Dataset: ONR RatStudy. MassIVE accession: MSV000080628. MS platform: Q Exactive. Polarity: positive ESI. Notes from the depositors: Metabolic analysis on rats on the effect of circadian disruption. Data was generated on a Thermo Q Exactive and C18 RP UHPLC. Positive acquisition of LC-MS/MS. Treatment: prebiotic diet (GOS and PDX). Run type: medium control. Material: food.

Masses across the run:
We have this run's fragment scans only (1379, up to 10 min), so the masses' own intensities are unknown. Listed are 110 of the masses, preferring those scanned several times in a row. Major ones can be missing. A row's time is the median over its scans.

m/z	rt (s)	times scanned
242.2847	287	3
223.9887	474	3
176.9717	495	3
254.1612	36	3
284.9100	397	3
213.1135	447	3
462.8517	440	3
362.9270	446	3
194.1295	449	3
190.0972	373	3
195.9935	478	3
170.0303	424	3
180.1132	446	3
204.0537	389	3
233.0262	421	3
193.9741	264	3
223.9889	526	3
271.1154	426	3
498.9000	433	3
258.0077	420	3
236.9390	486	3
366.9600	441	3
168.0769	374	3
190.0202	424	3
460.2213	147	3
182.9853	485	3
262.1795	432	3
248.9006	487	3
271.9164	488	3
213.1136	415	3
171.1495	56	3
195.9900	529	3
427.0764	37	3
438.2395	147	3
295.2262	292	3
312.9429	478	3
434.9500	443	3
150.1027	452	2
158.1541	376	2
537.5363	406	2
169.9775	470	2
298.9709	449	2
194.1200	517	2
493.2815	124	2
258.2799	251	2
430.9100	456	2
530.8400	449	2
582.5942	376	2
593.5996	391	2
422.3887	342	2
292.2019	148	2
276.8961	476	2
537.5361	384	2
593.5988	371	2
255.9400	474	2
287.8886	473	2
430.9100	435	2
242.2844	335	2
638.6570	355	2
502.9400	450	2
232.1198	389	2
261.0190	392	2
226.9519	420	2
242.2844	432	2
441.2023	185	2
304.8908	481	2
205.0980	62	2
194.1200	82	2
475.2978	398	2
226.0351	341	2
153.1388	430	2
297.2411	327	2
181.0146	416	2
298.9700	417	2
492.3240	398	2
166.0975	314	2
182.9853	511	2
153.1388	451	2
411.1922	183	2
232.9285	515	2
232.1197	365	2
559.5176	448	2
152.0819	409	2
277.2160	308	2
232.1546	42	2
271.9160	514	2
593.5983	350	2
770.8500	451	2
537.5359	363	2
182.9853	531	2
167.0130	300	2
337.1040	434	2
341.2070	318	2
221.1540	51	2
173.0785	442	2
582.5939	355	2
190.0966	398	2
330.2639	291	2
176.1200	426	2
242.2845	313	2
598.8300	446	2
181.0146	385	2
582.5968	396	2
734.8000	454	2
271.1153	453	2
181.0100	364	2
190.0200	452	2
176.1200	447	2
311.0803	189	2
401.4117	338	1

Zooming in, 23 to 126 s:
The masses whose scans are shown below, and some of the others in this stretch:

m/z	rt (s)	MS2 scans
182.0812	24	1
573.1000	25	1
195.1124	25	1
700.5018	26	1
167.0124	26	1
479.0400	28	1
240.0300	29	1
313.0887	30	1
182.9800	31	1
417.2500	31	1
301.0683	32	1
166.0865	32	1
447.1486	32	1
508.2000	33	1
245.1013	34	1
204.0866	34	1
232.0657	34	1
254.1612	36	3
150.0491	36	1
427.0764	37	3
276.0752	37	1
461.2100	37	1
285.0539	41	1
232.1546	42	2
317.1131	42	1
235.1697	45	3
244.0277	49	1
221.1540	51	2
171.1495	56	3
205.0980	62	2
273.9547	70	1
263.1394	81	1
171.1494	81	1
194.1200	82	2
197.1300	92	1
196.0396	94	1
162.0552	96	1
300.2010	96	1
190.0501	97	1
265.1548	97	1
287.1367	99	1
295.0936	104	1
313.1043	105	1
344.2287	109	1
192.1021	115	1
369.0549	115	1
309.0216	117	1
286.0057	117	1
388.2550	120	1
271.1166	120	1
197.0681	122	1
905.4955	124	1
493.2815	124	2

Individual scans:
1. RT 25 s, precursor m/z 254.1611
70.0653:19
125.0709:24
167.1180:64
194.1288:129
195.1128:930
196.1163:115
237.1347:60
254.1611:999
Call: Tentatively Verpacamide A, NC(N)=NCCCC1NC(=O)C2CCCN2C1=O or a related isomer (C11H19N5O2, [M+H]+). Confidence 0.60. Likely class: Carboxylic acids and derivatives.
Annotated peaks: 254.1611: precursor; 237.1347: C11H17N4O2+; 195.1128: C10H15N2O2+; 194.1288: C10H16N3O+; 167.1180: C9H15N2O+

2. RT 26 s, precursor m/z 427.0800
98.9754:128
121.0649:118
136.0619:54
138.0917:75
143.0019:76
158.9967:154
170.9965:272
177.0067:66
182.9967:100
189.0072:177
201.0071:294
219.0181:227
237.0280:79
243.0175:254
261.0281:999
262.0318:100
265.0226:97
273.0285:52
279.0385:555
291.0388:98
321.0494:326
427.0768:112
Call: Tentative formulas, best first: C17H19N2O9S+ 0.23. By mass alone: 138.0917 C8H12NO+.

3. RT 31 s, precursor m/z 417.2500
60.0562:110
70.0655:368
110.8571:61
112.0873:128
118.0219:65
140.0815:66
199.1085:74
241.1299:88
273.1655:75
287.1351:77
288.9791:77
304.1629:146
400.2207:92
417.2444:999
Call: By mass alone: 140.0815 C6H10N3O+, 70.0655 C4H8N+.

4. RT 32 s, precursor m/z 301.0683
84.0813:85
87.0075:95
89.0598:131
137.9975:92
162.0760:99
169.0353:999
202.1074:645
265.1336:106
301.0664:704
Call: By mass alone: 89.0598 C4H9O2+, 87.0075 C3H3O3+, 84.0813 C5H10N+.

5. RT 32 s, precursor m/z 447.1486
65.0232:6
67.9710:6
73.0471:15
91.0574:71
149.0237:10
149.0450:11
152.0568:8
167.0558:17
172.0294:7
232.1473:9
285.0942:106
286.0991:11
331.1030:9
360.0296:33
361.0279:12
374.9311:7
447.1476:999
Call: Tentative formulas, best first: C24H23N4O3S+ 0.11. Mass differences fit C6H10O5 to 285.0942.

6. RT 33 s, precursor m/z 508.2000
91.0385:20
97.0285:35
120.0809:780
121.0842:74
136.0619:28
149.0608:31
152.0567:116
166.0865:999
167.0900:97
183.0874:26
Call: By mass alone: 120.0809 C8H10N+.

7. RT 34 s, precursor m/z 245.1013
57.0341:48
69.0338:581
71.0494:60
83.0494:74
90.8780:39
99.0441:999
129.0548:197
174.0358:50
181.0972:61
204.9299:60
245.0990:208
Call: Tentative composition C11H17O6+. Confidence 0.57.
Ranked candidates for C11H16O6 [M+H]+: C=C(O)CCC(=O)OC1COC2C(O)COC12 (0.18); none of these (0.82)
Annotated peaks: 129.0548: C6H9O3+; 99.0441: C5H7O2+; 83.0494: C5H7O+; 71.0494: C4H7O+; 69.0338: C4H5O+; 57.0341: C3H5O+

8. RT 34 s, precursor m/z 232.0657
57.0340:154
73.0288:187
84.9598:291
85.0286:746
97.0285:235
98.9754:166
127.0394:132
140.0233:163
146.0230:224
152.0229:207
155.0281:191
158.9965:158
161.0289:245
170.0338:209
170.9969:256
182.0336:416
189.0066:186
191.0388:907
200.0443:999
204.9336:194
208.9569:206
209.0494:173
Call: By mass alone: 127.0394 C6H7O3+, 85.0286 C4H5O2+, 73.0288 C3H5O2+, 57.0340 C3H5O+.

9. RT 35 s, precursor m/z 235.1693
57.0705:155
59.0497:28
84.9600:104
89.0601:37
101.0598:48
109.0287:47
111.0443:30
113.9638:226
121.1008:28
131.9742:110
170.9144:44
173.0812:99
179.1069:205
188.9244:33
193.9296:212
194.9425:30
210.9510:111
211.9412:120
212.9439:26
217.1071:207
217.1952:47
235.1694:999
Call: Ion formula C15H23O2+; adduct and structure open.

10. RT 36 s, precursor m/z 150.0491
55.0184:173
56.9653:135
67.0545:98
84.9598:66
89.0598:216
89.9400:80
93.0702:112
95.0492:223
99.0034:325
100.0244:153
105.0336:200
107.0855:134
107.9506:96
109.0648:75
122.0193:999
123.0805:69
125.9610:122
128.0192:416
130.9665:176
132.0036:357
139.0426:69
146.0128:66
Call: No annotation.

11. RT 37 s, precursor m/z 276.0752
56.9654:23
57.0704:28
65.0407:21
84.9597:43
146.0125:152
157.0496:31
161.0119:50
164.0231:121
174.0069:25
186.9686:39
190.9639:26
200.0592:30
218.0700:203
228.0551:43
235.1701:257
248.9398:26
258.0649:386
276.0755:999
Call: Likely metal adduct ion. Confidence 0.52.

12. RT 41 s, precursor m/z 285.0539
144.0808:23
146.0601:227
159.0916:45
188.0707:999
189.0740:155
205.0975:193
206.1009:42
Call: [M+H]+ of C11H12N2O5S, probably 3-(1H-indol-3-yl)-2-(sulfoamino)propanoic acid, O=C(O)C(Cc1c[nH]c2ccccc12)NS(=O)(=O)O. Confidence 0.71.
Ranked candidates for C11H12N2O5S [M+H]+: 3-(1H-indol-3-yl)-2-(sulfoamino)propanoic acid, O=C(O)C(Cc1c[nH]c2ccccc12)NS(=O)(=O)O (0.71); none of these (0.29)
Annotated peaks: 205.0975: C11H13N2O2+ from *NC(Cc1c[nH]c2ccccc12)C(=O)O; 188.0707: C11H10NO2+ from *C(Cc1c[nH]c2ccccc12)C(=O)O; 159.0916: C10H11N2+ tryptophan immonium; 146.0601: C9H8NO+

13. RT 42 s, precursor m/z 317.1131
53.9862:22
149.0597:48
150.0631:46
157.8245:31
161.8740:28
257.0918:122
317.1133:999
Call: Tentative formulas, best first: C16H17N2O5+ 0.53. Top candidate: [M+H]+ of C16H16N2O5. Under C16H17N2O5+: assigned product ions: 257.0918 C14H13N2O3+, 149.0597 C9H9O2+. Mass differences fit C2H4O2 to 257.0918.

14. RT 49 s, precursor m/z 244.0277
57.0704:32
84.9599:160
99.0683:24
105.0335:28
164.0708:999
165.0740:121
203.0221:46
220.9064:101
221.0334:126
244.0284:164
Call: Tentative formulas, best first: C9H10NO5S+ 0.28. Mass differences fit SO3 to 164.0708.

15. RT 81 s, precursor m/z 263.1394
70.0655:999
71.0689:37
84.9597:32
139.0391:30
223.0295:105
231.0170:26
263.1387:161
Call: [M+H]+ of C14H18N2O3; probably Prolylyphenylalanine, O=C(O)C(Cc1ccccc1)NC(=O)C1CCCN1 or a near isomer. Confidence 0.74.
Annotated peaks: 263.1387: precursor; 70.0655: C4H8N+

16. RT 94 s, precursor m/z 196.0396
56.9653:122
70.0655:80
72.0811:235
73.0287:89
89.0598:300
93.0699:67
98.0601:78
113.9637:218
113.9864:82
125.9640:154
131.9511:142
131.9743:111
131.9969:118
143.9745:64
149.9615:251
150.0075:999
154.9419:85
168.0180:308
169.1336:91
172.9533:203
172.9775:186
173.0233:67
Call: By mass alone: 73.0287 C3H5O2+.

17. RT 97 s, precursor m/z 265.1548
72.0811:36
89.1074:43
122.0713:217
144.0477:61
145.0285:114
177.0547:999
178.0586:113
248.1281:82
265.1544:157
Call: [M+H]+ of Feruloylputrescine (C14H20N2O3); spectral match. COc1cc(C=CC(=O)NCCCCN)ccc1O. Class: Cinnamic acids and derivatives.
Annotated peaks: 265.1544: precursor; 248.1281: C14H18NO3+; 177.0547: C10H9O3+ feruloyl acylium; 145.0285: C9H5O2+; 89.1074: C4H13N2+ from *NCCCCN; 72.0811: C4H10N+ from *CCCCN

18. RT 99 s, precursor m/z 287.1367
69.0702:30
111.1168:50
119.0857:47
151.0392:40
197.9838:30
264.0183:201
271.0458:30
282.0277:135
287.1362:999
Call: Comes out with scan 17, and together they fit one molecule, C14H20N2O3, as [M+H]+ there and [M+Na]+ here. So this ion is probably C14H20N2NaO3+.

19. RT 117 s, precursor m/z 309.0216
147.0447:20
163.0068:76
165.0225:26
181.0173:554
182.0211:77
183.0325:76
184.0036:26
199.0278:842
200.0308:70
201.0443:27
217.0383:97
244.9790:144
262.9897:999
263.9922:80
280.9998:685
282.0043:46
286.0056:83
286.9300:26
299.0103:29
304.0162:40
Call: Probably not a sample metabolite as such: calcium adduct ion, CaC11H13N2O4S+. Confidence 0.67.

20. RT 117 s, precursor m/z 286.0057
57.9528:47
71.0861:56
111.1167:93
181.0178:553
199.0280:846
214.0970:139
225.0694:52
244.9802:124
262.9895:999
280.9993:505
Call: By mass alone: 71.0861 C5H11+.

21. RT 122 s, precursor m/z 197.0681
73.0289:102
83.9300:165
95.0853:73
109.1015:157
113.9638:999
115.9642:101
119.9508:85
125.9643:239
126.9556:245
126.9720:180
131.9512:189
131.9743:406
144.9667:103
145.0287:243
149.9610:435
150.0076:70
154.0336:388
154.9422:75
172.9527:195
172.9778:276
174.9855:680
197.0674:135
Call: By mass alone: 73.0289 C3H5O2+.

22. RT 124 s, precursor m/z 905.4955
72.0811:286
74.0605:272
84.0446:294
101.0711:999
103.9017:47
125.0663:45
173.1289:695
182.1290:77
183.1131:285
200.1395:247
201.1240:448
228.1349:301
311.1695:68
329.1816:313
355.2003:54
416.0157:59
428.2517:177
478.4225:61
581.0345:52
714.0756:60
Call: Ion C38H69N10O15+, likely [M+H]+ of C38H68N10O15; structure open. Confidence 0.72.
Annotated peaks: 228.1349: C10H18N3O3+; 201.1240: C9H17N2O3+; 200.1395: C9H18N3O2+; 183.1131: C9H15N2O2+; 182.1290: C9H16N3O+; 173.1289: C8H17N2O2+; 101.0711: C4H9N2O+; 84.0446: C4H6NO+; 74.0605: C3H8NO+; 72.0811: C4H10N+

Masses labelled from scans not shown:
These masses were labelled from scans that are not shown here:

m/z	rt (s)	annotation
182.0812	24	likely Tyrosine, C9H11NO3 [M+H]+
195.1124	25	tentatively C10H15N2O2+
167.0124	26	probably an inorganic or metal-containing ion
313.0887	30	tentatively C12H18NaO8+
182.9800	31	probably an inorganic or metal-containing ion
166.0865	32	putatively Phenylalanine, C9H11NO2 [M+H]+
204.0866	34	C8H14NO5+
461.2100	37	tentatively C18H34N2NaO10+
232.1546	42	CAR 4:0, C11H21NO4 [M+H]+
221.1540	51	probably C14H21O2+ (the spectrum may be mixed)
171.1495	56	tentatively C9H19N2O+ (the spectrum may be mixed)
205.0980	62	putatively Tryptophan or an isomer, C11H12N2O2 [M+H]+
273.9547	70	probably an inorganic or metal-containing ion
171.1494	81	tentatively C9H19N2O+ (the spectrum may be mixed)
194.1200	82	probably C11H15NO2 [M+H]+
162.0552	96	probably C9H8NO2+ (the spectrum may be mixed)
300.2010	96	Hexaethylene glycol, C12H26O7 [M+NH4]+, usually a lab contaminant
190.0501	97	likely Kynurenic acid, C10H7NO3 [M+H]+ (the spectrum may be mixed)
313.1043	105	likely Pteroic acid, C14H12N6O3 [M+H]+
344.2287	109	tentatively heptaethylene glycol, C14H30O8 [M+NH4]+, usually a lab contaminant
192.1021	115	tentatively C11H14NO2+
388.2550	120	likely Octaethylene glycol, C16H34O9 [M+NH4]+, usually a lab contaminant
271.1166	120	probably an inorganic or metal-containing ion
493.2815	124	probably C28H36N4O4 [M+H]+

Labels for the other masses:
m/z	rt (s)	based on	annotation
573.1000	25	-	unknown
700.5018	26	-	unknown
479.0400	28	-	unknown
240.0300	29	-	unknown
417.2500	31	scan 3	unknown
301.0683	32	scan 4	unknown
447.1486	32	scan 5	unknown
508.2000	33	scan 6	unknown
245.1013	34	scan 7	tentatively C11H17O6+
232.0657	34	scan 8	unknown
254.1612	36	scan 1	tentatively Verpacamide A or an isomer, C11H19N5O2 [M+H]+
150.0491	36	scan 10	unknown
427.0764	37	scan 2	unknown
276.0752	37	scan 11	probably a metal adduct ion
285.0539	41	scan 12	likely 3-(1H-indol-3-yl)-2-(sulfoamino)propanoic acid, C11H12N2O5S [M+H]+
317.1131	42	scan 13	unknown
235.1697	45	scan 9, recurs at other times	probably C15H23O2+ (perhaps background, or a peak's tail)
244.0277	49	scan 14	unknown
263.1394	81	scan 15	likely Prolylyphenylalanine or an isomer, C14H18N2O3 [M+H]+
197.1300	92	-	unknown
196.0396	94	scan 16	unknown
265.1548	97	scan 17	putatively Feruloylputrescine, C14H20N2O3 [M+H]+
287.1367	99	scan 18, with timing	probably [M+Na]+ of the molecule that gives 265.1548 (putatively Feruloylputrescine)
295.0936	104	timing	probably [M+H-H2O]+ of the molecule that gives 313.1043 (likely Pteroic acid)
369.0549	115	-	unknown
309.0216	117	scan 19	probably a calcium adduct ion
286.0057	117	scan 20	unknown
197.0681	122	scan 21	unknown
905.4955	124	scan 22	probably C38H68N10O15 [M+H]+

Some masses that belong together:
- At 97 s, 2 masses probably come from one molecule, putatively Feruloylputrescine (C14H20N2O3): 265.1548 [M+H]+ and 287.1367 [M+Na]+.
- At 105 s, 2 masses probably come from one molecule, likely Pteroic acid (C14H12N6O3): 313.1043 [M+H]+ and 295.0936 [M+H-H2O]+.